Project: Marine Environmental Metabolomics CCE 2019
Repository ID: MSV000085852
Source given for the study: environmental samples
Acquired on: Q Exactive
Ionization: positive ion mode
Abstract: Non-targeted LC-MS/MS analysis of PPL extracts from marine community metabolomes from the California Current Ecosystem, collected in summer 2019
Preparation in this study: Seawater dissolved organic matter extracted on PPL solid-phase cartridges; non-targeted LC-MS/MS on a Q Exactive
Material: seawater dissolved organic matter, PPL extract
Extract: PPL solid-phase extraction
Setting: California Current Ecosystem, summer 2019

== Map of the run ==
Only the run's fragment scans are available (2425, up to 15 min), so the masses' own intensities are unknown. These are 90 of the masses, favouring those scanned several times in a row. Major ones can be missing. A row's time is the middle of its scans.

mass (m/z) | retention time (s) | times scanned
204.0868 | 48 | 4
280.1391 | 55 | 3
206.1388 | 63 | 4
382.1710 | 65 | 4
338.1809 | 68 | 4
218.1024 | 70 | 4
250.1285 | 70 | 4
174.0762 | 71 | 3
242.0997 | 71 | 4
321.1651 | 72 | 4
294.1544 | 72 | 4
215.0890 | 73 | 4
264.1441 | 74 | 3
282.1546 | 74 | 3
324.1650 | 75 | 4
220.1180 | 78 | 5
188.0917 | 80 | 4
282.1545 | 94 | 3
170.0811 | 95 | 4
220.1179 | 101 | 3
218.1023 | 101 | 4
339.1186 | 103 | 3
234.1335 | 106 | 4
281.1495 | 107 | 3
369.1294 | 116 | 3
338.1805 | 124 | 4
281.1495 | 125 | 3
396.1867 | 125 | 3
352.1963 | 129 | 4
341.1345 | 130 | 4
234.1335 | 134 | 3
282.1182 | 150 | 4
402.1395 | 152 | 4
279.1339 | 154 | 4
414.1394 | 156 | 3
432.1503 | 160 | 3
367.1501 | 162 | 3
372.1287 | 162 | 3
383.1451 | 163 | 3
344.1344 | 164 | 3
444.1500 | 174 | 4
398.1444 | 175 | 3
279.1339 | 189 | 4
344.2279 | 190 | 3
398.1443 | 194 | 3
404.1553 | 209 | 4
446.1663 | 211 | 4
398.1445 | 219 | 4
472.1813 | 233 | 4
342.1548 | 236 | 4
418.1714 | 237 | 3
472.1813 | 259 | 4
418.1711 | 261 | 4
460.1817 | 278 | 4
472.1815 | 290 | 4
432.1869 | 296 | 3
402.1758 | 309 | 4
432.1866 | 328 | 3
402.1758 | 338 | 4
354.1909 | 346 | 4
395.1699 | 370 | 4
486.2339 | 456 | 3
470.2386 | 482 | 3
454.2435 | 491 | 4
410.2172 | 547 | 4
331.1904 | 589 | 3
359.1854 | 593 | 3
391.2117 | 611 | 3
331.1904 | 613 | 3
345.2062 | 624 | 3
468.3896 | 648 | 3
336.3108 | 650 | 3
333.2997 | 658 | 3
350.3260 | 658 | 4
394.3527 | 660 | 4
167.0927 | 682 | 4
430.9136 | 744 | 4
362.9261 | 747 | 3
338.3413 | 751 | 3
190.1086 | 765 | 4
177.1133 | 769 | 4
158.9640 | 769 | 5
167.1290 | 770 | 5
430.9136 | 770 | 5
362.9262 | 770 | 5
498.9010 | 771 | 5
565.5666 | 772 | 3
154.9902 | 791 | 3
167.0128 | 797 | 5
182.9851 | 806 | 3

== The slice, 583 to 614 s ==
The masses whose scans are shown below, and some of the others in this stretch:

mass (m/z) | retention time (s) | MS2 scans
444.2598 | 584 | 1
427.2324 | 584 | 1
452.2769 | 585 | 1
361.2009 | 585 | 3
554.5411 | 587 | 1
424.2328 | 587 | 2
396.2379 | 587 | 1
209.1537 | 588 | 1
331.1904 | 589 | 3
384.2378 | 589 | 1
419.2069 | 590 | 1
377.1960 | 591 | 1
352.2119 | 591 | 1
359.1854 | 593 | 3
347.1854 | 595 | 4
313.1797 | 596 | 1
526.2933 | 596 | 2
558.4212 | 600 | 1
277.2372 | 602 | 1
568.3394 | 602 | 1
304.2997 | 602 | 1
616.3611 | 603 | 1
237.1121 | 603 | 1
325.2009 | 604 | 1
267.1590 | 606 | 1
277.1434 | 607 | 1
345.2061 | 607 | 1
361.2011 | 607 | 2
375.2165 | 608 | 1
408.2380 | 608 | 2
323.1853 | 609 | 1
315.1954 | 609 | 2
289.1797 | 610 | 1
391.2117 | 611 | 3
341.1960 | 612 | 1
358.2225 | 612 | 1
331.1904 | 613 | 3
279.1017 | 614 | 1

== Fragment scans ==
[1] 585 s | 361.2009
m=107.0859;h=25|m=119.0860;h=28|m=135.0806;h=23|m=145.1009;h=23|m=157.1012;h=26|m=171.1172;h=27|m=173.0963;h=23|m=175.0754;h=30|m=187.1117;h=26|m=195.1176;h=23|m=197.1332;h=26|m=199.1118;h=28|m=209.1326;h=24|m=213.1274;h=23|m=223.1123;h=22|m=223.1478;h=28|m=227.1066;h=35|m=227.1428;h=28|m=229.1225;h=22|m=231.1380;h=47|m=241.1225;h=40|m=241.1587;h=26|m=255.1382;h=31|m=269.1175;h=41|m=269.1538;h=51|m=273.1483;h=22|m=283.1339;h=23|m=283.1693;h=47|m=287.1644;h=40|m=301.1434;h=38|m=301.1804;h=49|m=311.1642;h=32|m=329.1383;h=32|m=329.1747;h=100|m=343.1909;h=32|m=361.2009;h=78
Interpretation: Ion formula C21H29O5+; adduct and structure open. (p = 0.99).
Peak assignments: 361.2009 C21H29O5+ (precursor); 343.1909 C21H27O4+ (loss of H2O); 329.1747 C20H25O4+ (loss of CH4O); 311.1642 C20H23O3+; 301.1804 C19H25O3+ (loss of C2H4O2); 301.1434 C18H21O4+ (loss of C3H8O); 287.1644 C18H23O3+ (loss of C3H6O2); 283.1693 C19H23O2+ (loss of C2H6O3); 283.1339 C18H19O3+; 269.1538 C18H21O2+ (loss of C3H8O3); 255.1382 C17H19O2+; 241.1587 C17H21O+; 241.1225 C16H17O2+; 231.1380 C15H19O2+; 229.1225 C15H17O2+; 227.1066 C15H15O2+; 213.1274 C15H17O+; 209.1326 C16H17+; 199.1118 C14H15O+; 197.1332 C15H17+; 195.1176 C15H15+; 187.1117 C13H15O+; 175.0754 C11H11O2+; 173.0963 C12H13O+; 171.1172 C13H15+; 157.1012 C12H13+; 145.1009 C11H13+; 135.0806 C9H11O+; 119.0860 C9H11+; 107.0859 C8H11+

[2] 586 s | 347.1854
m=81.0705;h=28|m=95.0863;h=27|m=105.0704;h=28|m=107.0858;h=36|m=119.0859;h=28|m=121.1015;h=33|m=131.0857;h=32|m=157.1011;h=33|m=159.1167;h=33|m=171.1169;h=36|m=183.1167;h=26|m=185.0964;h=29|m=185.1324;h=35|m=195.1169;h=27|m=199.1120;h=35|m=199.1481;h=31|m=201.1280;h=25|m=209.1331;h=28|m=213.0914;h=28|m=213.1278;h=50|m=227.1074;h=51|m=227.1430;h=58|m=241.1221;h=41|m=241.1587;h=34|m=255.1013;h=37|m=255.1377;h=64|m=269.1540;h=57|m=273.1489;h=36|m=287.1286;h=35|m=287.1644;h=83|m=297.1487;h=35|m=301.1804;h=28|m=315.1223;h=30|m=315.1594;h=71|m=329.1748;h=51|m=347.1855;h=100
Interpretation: Ion formula C20H27O5+; adduct and structure open. (p = 1.00).
Peak assignments: 347.1855 C20H27O5+ (precursor); 329.1748 C20H25O4+ (loss of H2O); 315.1594 C19H23O4+ (loss of CH4O); 301.1804 C19H25O3+ (loss of CH2O2); 297.1487 C19H21O3+; 287.1644 C18H23O3+ (loss of C2H4O2); 287.1286 C17H19O4+ (loss of C3H8O); 273.1489 C17H21O3+ (loss of C3H6O2); 269.1540 C18H21O2+ (loss of C2H6O3); 241.1587 C17H21O+; 227.1430 C16H19O+; 227.1074 C15H15O2+; 213.1278 C15H17O+; 213.0914 C14H13O2+; 209.1331 C16H17+; 201.1280 C14H17O+; 199.1481 C15H19+; 199.1120 C14H15O+; 195.1169 C15H15+; 185.1324 C14H17+; 185.0964 C13H13O+; 183.1167 C14H15+; 171.1169 C13H15+; 159.1167 C12H15+; 157.1011 C12H13+; 131.0857 C10H11+; 121.1015 C9H13+; 119.0859 C9H11+; 107.0858 C8H11+; 105.0704 C8H9+; 95.0863 C7H11+; 81.0705 C6H9+

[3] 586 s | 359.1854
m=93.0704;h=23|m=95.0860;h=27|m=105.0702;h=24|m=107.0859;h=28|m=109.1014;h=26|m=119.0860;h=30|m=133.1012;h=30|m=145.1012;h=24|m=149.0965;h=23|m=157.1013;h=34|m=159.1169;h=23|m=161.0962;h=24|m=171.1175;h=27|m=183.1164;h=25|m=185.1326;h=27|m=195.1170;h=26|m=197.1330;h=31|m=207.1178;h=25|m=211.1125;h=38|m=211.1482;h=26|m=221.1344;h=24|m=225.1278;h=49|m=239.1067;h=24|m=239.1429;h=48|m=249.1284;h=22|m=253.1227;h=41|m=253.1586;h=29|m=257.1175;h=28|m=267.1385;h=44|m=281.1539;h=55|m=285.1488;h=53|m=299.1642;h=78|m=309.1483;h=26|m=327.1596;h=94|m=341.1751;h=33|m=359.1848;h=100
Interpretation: Ion formula C21H27O5+; adduct and structure open. (p = 1.00).
Peak assignments: 359.1848 C21H27O5+ (precursor); 341.1751 C21H25O4+ (loss of H2O); 327.1596 C20H23O4+ (loss of CH4O); 299.1642 C19H23O3+ (loss of C2H4O2); 285.1488 C18H21O3+ (loss of C3H6O2); 281.1539 C19H21O2+ (loss of C2H6O3); 267.1385 C18H19O2+ (loss of C3H8O3); 257.1175 C16H17O3+; 253.1586 C18H21O+; 253.1227 C17H17O2+; 249.1284 C18H17O+; 239.1067 C16H15O2+; 225.1278 C16H17O+; 211.1482 C16H19+; 211.1125 C15H15O+; 207.1178 C16H15+; 197.1330 C15H17+; 195.1170 C15H15+; 185.1326 C14H17+; 171.1175 C13H15+; 161.0962 C11H13O+; 159.1169 C12H15+; 157.1013 C12H13+; 149.0965 C10H13O+; 145.1012 C11H13+; 133.1012 C10H13+; 119.0860 C9H11+; 109.1014 C8H13+; 107.0859 C8H11+; 105.0702 C8H9+; 95.0860 C7H11+; 93.0704 C7H9+

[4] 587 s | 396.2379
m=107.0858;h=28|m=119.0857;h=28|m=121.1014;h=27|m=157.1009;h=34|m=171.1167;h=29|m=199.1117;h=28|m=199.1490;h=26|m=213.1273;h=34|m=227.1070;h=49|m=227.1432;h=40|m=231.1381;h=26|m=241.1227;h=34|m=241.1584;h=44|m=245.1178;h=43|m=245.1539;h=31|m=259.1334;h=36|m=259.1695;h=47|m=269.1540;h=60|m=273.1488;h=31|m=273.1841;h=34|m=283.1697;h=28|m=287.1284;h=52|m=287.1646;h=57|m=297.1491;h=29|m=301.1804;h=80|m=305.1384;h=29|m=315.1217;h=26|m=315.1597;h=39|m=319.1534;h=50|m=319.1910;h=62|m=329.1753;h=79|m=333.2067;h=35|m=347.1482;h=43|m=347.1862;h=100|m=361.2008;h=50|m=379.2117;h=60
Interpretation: Ion C21H34NO6+, likely [M+NH4]+ of C21H30O6; structure open. (p = 0.98).
Peak assignments: 379.2117 C21H31O6+ (loss of NH3); 361.2008 C21H29O5+ (loss of H2O + NH3); 347.1862 C20H27O5+; 333.2067 C20H29O4+ (loss of CH5NO2); 329.1753 C20H25O4+; 319.1910 C19H27O4+ (loss of C2H7NO2); 315.1597 C19H23O4+; 301.1804 C19H25O3+; 297.1491 C19H21O3+; 287.1646 C18H23O3+; 283.1697 C19H23O2+; 269.1540 C18H21O2+; 259.1695 C17H23O2+; 245.1539 C16H21O2+; 231.1381 C15H19O2+; 213.1273 C15H17O+; 199.1490 C15H19+; 199.1117 C14H15O+; 171.1167 C13H15+; 157.1009 C12H13+; 121.1014 C9H13+; 119.0857 C9H11+; 107.0858 C8H11+

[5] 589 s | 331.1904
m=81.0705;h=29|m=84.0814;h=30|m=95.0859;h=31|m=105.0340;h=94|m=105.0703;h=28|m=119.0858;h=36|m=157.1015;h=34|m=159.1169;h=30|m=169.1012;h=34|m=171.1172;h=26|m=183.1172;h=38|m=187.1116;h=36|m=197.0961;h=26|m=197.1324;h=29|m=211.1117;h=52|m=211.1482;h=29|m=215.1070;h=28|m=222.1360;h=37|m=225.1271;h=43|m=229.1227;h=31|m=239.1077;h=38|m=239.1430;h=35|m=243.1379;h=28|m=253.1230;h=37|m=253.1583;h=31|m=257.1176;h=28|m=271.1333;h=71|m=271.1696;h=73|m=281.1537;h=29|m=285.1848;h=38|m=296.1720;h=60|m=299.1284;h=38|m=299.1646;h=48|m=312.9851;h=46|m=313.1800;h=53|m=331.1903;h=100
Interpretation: Precursor loses H2O to 313.1800, CH4O to 299.1646, CH2O2 to 285.1848, C2H4O2 to 271.1696. Small ions: 171.1172 C13H15+, 169.1012 C13H13+, 159.1169 C12H15+, 157.1015 C12H13+, 119.0858 C9H11+, 105.0703 C8H9+, 95.0859 C7H11+, 84.0814 C5H10N+, 81.0705 C6H9+. Possible markers: 84.0814 (lysine or pipecolate immonium). No formula scored well. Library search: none.

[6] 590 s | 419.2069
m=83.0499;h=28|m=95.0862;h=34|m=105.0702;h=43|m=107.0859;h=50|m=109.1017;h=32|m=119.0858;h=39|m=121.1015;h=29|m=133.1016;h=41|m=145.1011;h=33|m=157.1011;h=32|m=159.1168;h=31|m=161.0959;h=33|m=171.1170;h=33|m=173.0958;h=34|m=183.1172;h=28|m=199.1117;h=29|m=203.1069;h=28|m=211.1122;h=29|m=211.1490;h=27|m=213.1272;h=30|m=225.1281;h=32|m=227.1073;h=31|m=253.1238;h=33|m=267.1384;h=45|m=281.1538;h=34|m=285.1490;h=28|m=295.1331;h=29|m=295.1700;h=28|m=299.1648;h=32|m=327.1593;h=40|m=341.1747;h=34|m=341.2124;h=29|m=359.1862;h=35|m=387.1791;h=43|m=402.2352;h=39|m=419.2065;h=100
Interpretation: Ion formula C23H31O7+; adduct and structure open. (p = 0.99).
Peak assignments: 419.2065 C23H31O7+ (precursor); 359.1862 C21H27O5+ (loss of C2H4O2); 341.2124 C22H29O3+ (loss of CH2O4); 341.1747 C21H25O4+ (loss of C2H6O3); 327.1593 C20H23O4+ (loss of C3H8O3); 299.1648 C19H23O3+; 295.1700 C20H23O2+; 285.1490 C18H21O3+; 281.1538 C19H21O2+; 267.1384 C18H19O2+; 253.1238 C17H17O2+; 227.1073 C15H15O2+; 225.1281 C16H17O+; 213.1272 C15H17O+; 211.1490 C16H19+; 211.1122 C15H15O+; 203.1069 C13H15O2+; 199.1117 C14H15O+; 183.1172 C14H15+; 173.0958 C12H13O+; 171.1170 C13H15+; 161.0959 C11H13O+; 159.1168 C12H15+; 157.1011 C12H13+; 145.1011 C11H13+; 133.1016 C10H13+; 121.1015 C9H13+; 119.0858 C9H11+; 109.1017 C8H13+; 107.0859 C8H11+; 105.0702 C8H9+; 95.0862 C7H11+; 83.0499 C5H7O+

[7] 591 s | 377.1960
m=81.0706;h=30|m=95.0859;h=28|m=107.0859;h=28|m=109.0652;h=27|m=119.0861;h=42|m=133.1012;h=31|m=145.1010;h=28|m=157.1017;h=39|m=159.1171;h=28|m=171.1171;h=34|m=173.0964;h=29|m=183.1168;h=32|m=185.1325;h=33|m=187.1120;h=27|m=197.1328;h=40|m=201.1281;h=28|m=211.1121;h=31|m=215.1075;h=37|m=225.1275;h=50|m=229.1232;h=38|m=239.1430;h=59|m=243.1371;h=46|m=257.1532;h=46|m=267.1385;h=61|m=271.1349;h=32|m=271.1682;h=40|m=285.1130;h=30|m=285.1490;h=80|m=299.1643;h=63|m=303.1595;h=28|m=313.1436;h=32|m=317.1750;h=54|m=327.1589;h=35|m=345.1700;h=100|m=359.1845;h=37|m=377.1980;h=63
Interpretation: Ion C21H29O6+, likely [M+H]+ of C21H28O6; structure open. (p = 0.88). Likely class: Prenol lipids.
Peak assignments: 377.1980 C21H29O6+ (precursor); 345.1700 C20H25O5+ (loss of CH4O); 317.1750 C19H25O4+ (loss of C2H4O2); 313.1436 C19H21O4+; 303.1595 C18H23O4+ (loss of C3H6O2); 299.1643 C19H23O3+ (loss of C2H6O3); 285.1490 C18H21O3+ (loss of C3H8O3); 271.1349 C17H19O3+; 267.1385 C18H19O2+; 239.1430 C17H19O+; 229.1232 C15H17O2+; 225.1275 C16H17O+; 215.1075 C14H15O2+; 211.1121 C15H15O+; 201.1281 C14H17O+; 197.1328 C15H17+; 187.1120 C13H15O+; 185.1325 C14H17+; 183.1168 C14H15+; 173.0964 C12H13O+; 171.1171 C13H15+; 159.1171 C12H15+; 157.1017 C12H13+; 145.1010 C11H13+; 133.1012 C10H13+; 119.0861 C9H11+; 109.0652 C7H9O+; 107.0859 C8H11+; 95.0859 C7H11+; 81.0706 C6H9+

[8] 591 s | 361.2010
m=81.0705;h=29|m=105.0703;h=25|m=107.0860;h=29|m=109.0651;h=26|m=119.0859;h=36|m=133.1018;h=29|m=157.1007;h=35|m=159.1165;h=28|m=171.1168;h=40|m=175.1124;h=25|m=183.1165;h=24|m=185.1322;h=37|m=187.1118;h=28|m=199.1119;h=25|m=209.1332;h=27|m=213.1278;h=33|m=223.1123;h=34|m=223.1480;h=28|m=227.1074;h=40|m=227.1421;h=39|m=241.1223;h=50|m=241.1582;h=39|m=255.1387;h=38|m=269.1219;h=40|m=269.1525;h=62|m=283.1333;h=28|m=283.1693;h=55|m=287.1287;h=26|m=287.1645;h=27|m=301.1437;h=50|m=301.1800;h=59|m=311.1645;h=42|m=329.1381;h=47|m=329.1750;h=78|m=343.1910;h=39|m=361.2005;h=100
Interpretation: Elutes with scan 4, and together they fit one molecule, C21H30O6, as [M+NH4]+ there and [M+H-H2O]+ here. The ion is then C21H29O5+.
Peak assignments: 361.2005 C21H29O5+ (precursor); 343.1910 C21H27O4+ (loss of H2O); 329.1750 C20H25O4+ (loss of CH4O); 311.1645 C20H23O3+; 301.1800 C19H25O3+ (loss of C2H4O2); 301.1437 C18H21O4+ (loss of C3H8O); 287.1645 C18H23O3+ (loss of C3H6O2); 287.1287 C17H19O4+ (loss of C4H10O); 283.1693 C19H23O2+ (loss of C2H6O3); 283.1333 C18H19O3+; 255.1387 C17H19O2+; 241.1223 C16H17O2+; 227.1074 C15H15O2+; 223.1480 C17H19+; 213.1278 C15H17O+; 209.1332 C16H17+; 199.1119 C14H15O+; 187.1118 C13H15O+; 185.1322 C14H17+; 183.1165 C14H15+; 175.1124 C12H15O+; 171.1168 C13H15+; 159.1165 C12H15+; 133.1018 C10H13+; 119.0859 C9H11+; 109.0651 C7H9O+; 107.0860 C8H11+; 105.0703 C8H9+; 81.0705 C6H9+

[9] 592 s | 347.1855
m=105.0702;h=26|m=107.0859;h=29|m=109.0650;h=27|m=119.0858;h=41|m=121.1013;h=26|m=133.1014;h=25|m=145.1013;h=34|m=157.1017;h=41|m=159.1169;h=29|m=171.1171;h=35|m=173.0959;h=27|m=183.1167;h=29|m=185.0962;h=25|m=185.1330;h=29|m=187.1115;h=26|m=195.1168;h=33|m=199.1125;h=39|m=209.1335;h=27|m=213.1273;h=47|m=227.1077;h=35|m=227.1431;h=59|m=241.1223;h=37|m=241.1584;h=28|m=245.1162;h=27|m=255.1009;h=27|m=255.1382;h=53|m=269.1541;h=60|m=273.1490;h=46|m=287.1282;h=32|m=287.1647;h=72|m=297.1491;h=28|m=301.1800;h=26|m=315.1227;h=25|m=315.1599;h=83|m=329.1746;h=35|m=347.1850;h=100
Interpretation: Ion formula C20H27O5+; adduct and structure open. (p = 1.00).
Peak assignments: 347.1850 C20H27O5+ (precursor); 329.1746 C20H25O4+ (loss of H2O); 315.1599 C19H23O4+ (loss of CH4O); 301.1800 C19H25O3+ (loss of CH2O2); 297.1491 C19H21O3+; 287.1647 C18H23O3+ (loss of C2H4O2); 287.1282 C17H19O4+ (loss of C3H8O); 273.1490 C17H21O3+ (loss of C3H6O2); 269.1541 C18H21O2+ (loss of C2H6O3); 255.1382 C17H19O2+ (loss of C3H8O3); 241.1223 C16H17O2+; 227.1431 C16H19O+; 227.1077 C15H15O2+; 213.1273 C15H17O+; 209.1335 C16H17+; 199.1125 C14H15O+; 195.1168 C15H15+; 187.1115 C13H15O+; 185.1330 C14H17+; 185.0962 C13H13O+; 183.1167 C14H15+; 173.0959 C12H13O+; 171.1171 C13H15+; 159.1169 C12H15+; 157.1017 C12H13+; 145.1013 C11H13+; 133.1014 C10H13+; 121.1013 C9H13+; 119.0858 C9H11+; 109.0650 C7H9O+; 107.0859 C8H11+; 105.0702 C8H9+

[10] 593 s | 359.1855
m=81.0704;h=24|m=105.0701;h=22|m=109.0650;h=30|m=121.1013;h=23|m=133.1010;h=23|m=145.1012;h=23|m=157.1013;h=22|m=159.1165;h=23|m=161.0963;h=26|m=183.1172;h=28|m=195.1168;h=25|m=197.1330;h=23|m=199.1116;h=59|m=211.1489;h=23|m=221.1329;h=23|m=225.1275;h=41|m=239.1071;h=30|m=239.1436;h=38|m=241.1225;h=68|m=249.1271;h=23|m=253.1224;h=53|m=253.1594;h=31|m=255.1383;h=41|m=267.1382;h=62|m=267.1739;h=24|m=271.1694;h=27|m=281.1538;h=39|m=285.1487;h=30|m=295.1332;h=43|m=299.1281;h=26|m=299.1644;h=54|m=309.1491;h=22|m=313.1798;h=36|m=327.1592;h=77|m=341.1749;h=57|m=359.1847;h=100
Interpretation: Elutes with scan 7, and together they fit one molecule, C21H28O6, as [M+H]+ there and [M+H-H2O]+ here. That would make the ion C21H27O5+.
Peak assignments: 359.1847 C21H27O5+ (precursor); 341.1749 C21H25O4+ (loss of H2O); 327.1592 C20H23O4+ (loss of CH4O); 313.1798 C20H25O3+ (loss of CH2O2); 309.1491 C20H21O3+; 299.1644 C19H23O3+ (loss of C2H4O2); 299.1281 C18H19O4+ (loss of C3H8O); 295.1332 C19H19O3+; 285.1487 C18H21O3+ (loss of C3H6O2); 281.1538 C19H21O2+ (loss of C2H6O3); 271.1694 C18H23O2+ (loss of C3H4O3); 267.1382 C18H19O2+ (loss of C3H8O3); 255.1383 C17H19O2+; 253.1594 C18H21O+; 253.1224 C17H17O2+; 241.1225 C16H17O2+; 239.1436 C17H19O+; 239.1071 C16H15O2+; 225.1275 C16H17O+; 221.1329 C17H17+; 211.1489 C16H19+; 199.1116 C14H15O+; 197.1330 C15H17+; 195.1168 C15H15+; 183.1172 C14H15+; 161.0963 C11H13O+; 159.1165 C12H15+; 157.1013 C12H13+; 145.1012 C11H13+; 133.1010 C10H13+; 121.1013 C9H13+; 109.0650 C7H9O+; 105.0701 C8H9+; 81.0704 C6H9+

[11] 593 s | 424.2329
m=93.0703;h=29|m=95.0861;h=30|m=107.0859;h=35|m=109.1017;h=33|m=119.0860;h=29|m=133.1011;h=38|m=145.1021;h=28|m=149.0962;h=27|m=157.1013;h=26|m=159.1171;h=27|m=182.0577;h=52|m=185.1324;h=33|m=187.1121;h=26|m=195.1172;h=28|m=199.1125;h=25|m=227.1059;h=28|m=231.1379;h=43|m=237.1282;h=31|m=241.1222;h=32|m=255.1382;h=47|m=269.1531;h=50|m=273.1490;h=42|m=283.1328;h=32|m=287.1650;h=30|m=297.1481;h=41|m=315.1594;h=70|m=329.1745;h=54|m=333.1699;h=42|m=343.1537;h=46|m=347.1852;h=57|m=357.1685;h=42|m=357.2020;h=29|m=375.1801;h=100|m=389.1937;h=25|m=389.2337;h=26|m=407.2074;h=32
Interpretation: Ion C22H34NO7+, likely [M+NH4]+ of C22H30O7; structure open. (p = 0.95).
Peak assignments: 407.2074 C22H31O7+ (loss of NH3); 375.1801 C21H27O6+; 347.1852 C20H27O5+ (loss of C2H7NO2); 333.1699 C19H25O5+ (loss of C3H9NO2); 315.1594 C19H23O4+; 287.1650 C18H23O3+; 273.1490 C17H21O3+; 231.1379 C15H19O2+; 199.1125 C14H15O+; 195.1172 C15H15+; 187.1121 C13H15O+; 185.1324 C14H17+; 182.0577 C9H10O4+•; 159.1171 C12H15+; 157.1013 C12H13+; 149.0962 C10H13O+; 145.1021 C11H13+; 133.1011 C10H13+; 119.0860 C9H11+; 109.1017 C8H13+; 107.0859 C8H11+; 95.0861 C7H11+; 93.0703 C7H9+

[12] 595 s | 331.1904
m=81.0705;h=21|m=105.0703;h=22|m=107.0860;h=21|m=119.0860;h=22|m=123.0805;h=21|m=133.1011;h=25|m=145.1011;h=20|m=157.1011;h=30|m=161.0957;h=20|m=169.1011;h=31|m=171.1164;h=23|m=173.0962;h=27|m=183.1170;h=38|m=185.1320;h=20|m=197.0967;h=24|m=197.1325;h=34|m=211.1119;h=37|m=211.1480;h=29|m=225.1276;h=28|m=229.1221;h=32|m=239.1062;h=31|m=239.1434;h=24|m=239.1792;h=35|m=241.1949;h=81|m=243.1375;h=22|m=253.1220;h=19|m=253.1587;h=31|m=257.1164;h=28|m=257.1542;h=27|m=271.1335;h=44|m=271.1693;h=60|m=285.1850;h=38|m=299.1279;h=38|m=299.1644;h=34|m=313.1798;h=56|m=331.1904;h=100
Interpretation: Ion formula C20H27O4+; adduct and structure open. (p = 1.00).
Peak assignments: 331.1904 C20H27O4+ (precursor); 313.1798 C20H25O3+ (loss of H2O); 299.1644 C19H23O3+ (loss of CH4O); 285.1850 C19H25O2+ (loss of CH2O2); 271.1693 C18H23O2+ (loss of C2H4O2); 271.1335 C17H19O3+ (loss of C3H8O); 257.1542 C17H21O2+ (loss of C3H6O2); 253.1587 C18H21O+ (loss of C2H6O3); 239.1434 C17H19O+ (loss of C3H8O3); 225.1276 C16H17O+; 211.1480 C16H19+; 211.1119 C15H15O+; 197.1325 C15H17+; 197.0967 C14H13O+; 183.1170 C14H15+; 173.0962 C12H13O+; 169.1011 C13H13+; 161.0957 C11H13O+; 157.1011 C12H13+; 145.1011 C11H13+; 133.1011 C10H13+; 123.0805 C8H11O+; 119.0860 C9H11+; 107.0860 C8H11+; 105.0703 C8H9+; 81.0705 C6H9+

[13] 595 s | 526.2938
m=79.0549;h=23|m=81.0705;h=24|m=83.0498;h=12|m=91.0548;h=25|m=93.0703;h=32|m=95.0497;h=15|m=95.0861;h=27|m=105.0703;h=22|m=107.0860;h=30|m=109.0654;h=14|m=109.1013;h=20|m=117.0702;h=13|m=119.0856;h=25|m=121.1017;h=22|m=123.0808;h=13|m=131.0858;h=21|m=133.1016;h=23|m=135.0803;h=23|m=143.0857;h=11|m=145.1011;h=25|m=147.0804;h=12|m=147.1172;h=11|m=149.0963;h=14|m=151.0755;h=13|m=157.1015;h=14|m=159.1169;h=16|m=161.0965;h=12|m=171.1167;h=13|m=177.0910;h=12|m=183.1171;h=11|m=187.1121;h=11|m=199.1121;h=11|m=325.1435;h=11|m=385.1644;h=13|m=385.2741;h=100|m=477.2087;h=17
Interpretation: LPE 22:6, C27H44NO7P, [M+H]+; lysophosphatidylethanolamine by its class-specific fragments.
Peak assignments: 385.2741 C25H37O3+; 325.1435 C13H26O7P+; 199.1121 C14H15O+; 187.1121 C13H15O+; 183.1171 C14H15+; 177.0910 C11H13O2+; 171.1167 C13H15+; 161.0965 C11H13O+; 159.1169 C12H15+; 157.1015 C12H13+; 151.0755 C9H11O2+; 149.0963 C10H13O+; 147.1172 C11H15+; 147.0804 C10H11O+; 145.1011 C11H13+; 143.0857 C11H11+; 135.0803 C9H11O+; 133.1016 C10H13+; 131.0858 C10H11+; 123.0808 C8H11O+; 121.1017 C9H13+; 119.0856 C9H11+; 117.0702 C9H9+; 109.1013 C8H13+; 109.0654 C7H9O+; 107.0860 C8H11+; 105.0703 C8H9+; 95.0861 C7H11+; 95.0497 C6H7O+; 93.0703 C7H9+; 91.0548 C7H7+; 83.0498 C5H7O+; 81.0705 C6H9+; 79.0549 C6H7+

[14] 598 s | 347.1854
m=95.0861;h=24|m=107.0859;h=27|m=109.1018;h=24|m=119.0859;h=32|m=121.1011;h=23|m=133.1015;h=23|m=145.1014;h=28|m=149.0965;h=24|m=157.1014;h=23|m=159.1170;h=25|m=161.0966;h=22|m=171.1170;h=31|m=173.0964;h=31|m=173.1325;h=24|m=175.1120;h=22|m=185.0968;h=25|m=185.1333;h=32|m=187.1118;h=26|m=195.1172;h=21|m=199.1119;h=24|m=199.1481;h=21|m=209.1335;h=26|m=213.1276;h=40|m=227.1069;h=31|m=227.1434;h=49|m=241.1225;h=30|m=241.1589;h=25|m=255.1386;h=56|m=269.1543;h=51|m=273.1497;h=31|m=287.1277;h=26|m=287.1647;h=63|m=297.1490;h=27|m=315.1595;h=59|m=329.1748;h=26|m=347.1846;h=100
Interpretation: Ion formula C20H27O5+; adduct and structure open. (p = 1.00).
Peak assignments: 347.1846 C20H27O5+ (precursor); 329.1748 C20H25O4+ (loss of H2O); 315.1595 C19H23O4+ (loss of CH4O); 297.1490 C19H21O3+; 287.1647 C18H23O3+ (loss of C2H4O2); 287.1277 C17H19O4+ (loss of C3H8O); 273.1497 C17H21O3+ (loss of C3H6O2); 269.1543 C18H21O2+ (loss of C2H6O3); 255.1386 C17H19O2+ (loss of C3H8O3); 241.1589 C17H21O+; 241.1225 C16H17O2+; 227.1434 C16H19O+; 227.1069 C15H15O2+; 213.1276 C15H17O+; 209.1335 C16H17+; 199.1481 C15H19+; 199.1119 C14H15O+; 195.1172 C15H15+; 187.1118 C13H15O+; 185.1333 C14H17+; 185.0968 C13H13O+; 175.1120 C12H15O+; 173.1325 C13H17+; 173.0964 C12H13O+; 171.1170 C13H15+; 161.0966 C11H13O+; 159.1170 C12H15+; 157.1014 C12H13+; 149.0965 C10H13O+; 145.1014 C11H13+; 133.1015 C10H13+; 121.1011 C9H13+; 119.0859 C9H11+; 109.1018 C8H13+; 107.0859 C8H11+; 95.0861 C7H11+

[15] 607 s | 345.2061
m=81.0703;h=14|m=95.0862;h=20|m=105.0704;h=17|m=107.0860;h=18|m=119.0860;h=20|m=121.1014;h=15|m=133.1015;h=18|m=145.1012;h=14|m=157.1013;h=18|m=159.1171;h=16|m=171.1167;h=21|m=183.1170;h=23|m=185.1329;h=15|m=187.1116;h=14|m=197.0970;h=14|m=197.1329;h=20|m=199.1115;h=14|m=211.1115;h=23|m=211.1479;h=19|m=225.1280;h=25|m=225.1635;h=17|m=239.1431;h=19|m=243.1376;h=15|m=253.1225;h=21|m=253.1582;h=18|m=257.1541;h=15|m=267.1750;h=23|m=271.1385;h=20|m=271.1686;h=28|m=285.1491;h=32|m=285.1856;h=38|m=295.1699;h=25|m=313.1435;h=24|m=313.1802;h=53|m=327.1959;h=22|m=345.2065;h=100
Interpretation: Ion formula C21H29O4+; adduct and structure open. (p = 1.00).
Peak assignments: 345.2065 C21H29O4+ (precursor); 327.1959 C21H27O3+ (loss of H2O); 313.1802 C20H25O3+ (loss of CH4O); 295.1699 C20H23O2+; 285.1856 C19H25O2+ (loss of C2H4O2); 285.1491 C18H21O3+ (loss of C3H8O); 267.1750 C19H23O+ (loss of C2H6O3); 257.1541 C17H21O2+ (loss of C4H8O2); 239.1431 C17H19O+; 225.1280 C16H17O+; 211.1115 C15H15O+; 199.1115 C14H15O+; 197.1329 C15H17+; 197.0970 C14H13O+; 187.1116 C13H15O+; 185.1329 C14H17+; 183.1170 C14H15+; 171.1167 C13H15+; 159.1171 C12H15+; 157.1013 C12H13+; 145.1012 C11H13+; 133.1015 C10H13+; 121.1014 C9H13+; 119.0860 C9H11+; 107.0860 C8H11+; 105.0704 C8H9+; 95.0862 C7H11+; 81.0703 C6H9+

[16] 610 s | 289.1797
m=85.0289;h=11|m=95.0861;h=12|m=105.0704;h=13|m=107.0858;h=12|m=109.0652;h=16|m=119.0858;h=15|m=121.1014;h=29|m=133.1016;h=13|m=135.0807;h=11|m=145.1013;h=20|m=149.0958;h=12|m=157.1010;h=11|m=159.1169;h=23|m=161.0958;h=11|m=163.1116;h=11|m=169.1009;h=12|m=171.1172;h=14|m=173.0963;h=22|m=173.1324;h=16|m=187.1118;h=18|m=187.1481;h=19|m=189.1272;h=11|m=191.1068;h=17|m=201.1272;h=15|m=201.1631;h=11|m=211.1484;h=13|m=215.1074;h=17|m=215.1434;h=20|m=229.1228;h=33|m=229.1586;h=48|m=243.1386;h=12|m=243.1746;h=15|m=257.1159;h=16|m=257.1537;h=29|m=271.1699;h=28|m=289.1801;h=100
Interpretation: Ion formula C18H25O3+; adduct and structure open. (p = 1.00).
Peak assignments: 289.1801 C18H25O3+ (precursor); 271.1699 C18H23O2+ (loss of H2O); 257.1537 C17H21O2+ (loss of CH4O); 243.1746 C17H23O+ (loss of CH2O2); 243.1386 C16H19O2+ (loss of C2H6O); 229.1586 C16H21O+ (loss of C2H4O2); 229.1228 C15H17O2+ (loss of C3H8O); 215.1434 C15H19O+ (loss of C3H6O2); 215.1074 C14H15O2+ (loss of C4H10O); 211.1484 C16H19+ (loss of C2H6O3); 201.1272 C14H17O+ (loss of C4H8O2); 191.1068 C12H15O2+ (loss of C6H10O); 189.1272 C13H17O+; 187.1481 C14H19+; 187.1118 C13H15O+; 173.1324 C13H17+; 173.0963 C12H13O+; 171.1172 C13H15+; 169.1009 C13H13+; 163.1116 C11H15O+; 161.0958 C11H13O+; 159.1169 C12H15+; 157.1010 C12H13+; 149.0958 C10H13O+; 145.1013 C11H13+; 135.0807 C9H11O+; 133.1016 C10H13+; 121.1014 C9H13+; 119.0858 C9H11+; 109.0652 C7H9O+; 107.0858 C8H11+; 105.0704 C8H9+; 95.0861 C7H11+; 85.0289 C4H5O2+

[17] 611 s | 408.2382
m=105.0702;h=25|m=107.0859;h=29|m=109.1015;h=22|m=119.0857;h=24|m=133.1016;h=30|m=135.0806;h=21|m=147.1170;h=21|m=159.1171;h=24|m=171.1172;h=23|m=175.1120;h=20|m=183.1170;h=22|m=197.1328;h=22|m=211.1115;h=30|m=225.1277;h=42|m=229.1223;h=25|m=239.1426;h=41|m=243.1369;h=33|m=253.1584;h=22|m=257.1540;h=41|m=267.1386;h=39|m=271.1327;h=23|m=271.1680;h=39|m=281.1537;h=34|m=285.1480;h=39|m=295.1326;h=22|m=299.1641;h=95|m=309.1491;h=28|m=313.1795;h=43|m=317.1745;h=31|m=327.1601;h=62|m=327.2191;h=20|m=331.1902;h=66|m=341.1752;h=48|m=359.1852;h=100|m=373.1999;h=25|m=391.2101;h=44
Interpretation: Ion C22H34NO6+, likely [M+NH4]+ of C22H30O6; structure open. (p = 0.98).
Peak assignments: 359.1852 C21H27O5+; 341.1752 C21H25O4+; 331.1902 C20H27O4+ (loss of C2H7NO2); 327.2191 C18H31O5+ (loss of C4H3NO); 327.1601 C20H23O4+; 309.1491 C20H21O3+; 299.1641 C19H23O3+; 281.1537 C19H21O2+; 257.1540 C17H21O2+; 229.1223 C15H17O2+; 197.1328 C15H17+; 183.1170 C14H15+; 175.1120 C12H15O+; 171.1172 C13H15+; 159.1171 C12H15+; 147.1170 C11H15+; 135.0806 C9H11O+; 133.1016 C10H13+; 119.0857 C9H11+; 109.1015 C8H13+; 107.0859 C8H11+; 105.0702 C8H9+

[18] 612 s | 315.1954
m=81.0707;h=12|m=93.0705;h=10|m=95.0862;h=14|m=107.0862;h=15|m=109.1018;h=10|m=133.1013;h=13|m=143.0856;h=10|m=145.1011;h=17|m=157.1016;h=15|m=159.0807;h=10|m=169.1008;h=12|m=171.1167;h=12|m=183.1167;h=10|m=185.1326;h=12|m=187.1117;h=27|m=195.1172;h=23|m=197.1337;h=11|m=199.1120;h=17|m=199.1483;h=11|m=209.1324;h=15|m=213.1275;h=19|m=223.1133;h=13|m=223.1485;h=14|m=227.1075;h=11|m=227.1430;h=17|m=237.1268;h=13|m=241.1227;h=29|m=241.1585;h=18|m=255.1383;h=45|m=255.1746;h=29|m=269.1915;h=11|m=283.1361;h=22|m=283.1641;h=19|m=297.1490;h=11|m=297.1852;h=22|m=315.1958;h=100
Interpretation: Ion formula C20H27O3+; adduct and structure open. (p = 1.00).
Peak assignments: 315.1958 C20H27O3+ (precursor); 297.1852 C20H25O2+ (loss of H2O); 269.1915 C19H25O+ (loss of CH2O2); 255.1746 C18H23O+ (loss of C2H4O2); 255.1383 C17H19O2+ (loss of C3H8O); 241.1227 C16H17O2+ (loss of C4H10O); 227.1430 C16H19O+ (loss of C4H8O2); 227.1075 C15H15O2+ (loss of C5H12O); 223.1485 C17H19+ (loss of C3H8O3); 213.1275 C15H17O+; 209.1324 C16H17+; 199.1483 C15H19+; 199.1120 C14H15O+; 197.1337 C15H17+; 195.1172 C15H15+; 187.1117 C13H15O+; 185.1326 C14H17+; 183.1167 C14H15+; 171.1167 C13H15+; 159.0807 C11H11O+; 157.1016 C12H13+; 145.1011 C11H13+; 143.0856 C11H11+; 133.1013 C10H13+; 109.1018 C8H13+; 107.0862 C8H11+; 95.0862 C7H11+; 93.0705 C7H9+; 81.0707 C6H9+

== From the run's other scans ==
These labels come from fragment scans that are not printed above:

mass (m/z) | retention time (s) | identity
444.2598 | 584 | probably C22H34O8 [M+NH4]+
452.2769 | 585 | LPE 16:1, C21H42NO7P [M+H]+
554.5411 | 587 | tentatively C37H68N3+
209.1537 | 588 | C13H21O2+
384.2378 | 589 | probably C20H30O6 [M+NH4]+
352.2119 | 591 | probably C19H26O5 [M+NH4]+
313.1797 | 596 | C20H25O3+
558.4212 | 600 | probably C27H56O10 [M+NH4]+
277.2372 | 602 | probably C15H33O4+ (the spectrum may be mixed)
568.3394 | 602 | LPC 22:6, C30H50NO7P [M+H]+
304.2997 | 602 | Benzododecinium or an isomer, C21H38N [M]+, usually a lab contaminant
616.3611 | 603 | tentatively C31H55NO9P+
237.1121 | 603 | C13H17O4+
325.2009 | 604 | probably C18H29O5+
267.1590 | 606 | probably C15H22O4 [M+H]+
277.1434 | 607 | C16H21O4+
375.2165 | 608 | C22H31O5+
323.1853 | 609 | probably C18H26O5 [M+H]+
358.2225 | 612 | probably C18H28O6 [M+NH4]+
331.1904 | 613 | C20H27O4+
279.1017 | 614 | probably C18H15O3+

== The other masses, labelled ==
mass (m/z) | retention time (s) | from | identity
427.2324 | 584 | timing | probably [M+H]+ of the molecule that gives 444.2598 (C22H34O8)
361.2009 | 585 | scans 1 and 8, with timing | probably [M+H-H2O]+ of the molecule that gives 396.2379 (C21H30O6)
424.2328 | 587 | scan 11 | probably C22H30O7 [M+NH4]+
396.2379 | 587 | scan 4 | probably C21H30O6 [M+NH4]+
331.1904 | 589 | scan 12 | C20H27O4+
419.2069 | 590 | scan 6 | C23H31O7+
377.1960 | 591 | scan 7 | probably C21H28O6 [M+H]+
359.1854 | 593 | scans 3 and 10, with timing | probably [M+H-H2O]+ of the molecule that gives 377.1960 (C21H28O6)
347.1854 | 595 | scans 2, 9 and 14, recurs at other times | C20H27O5+ (perhaps background, or a peak's tail)
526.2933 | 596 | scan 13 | LPE 22:6, C27H44NO7P [M+H]+
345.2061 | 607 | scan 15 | C21H29O4+
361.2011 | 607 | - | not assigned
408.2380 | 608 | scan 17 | probably C22H30O6 [M+NH4]+
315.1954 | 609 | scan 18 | C20H27O3+
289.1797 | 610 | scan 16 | C18H25O3+
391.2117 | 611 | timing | probably [M+H]+ of the molecule that gives 408.2380 (C22H30O6)
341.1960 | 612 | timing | probably [M+H]+ of the molecule that gives 358.2225 (C18H28O6)

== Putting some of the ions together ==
- At 584 s, 2 masses probably come from one molecule, C22H34O8: 444.2598 [M+NH4]+ and 427.2324 [M+H]+.
- At 587 s, 2 masses probably come from one molecule, C21H30O6: 396.2379 [M+NH4]+ and 361.2009 [M+H-H2O]+.
- At 591 s, 2 masses probably come from one molecule, C21H28O6: 377.1960 [M+H]+ and 359.1854 [M+H-H2O]+.
- At 608 s, 2 masses probably come from one molecule, C22H30O6: 408.2380 [M+NH4]+ and 391.2117 [M+H]+.
- At 612 s, 2 masses probably come from one molecule, C18H28O6: 358.2225 [M+NH4]+ and 341.1960 [M+H]+.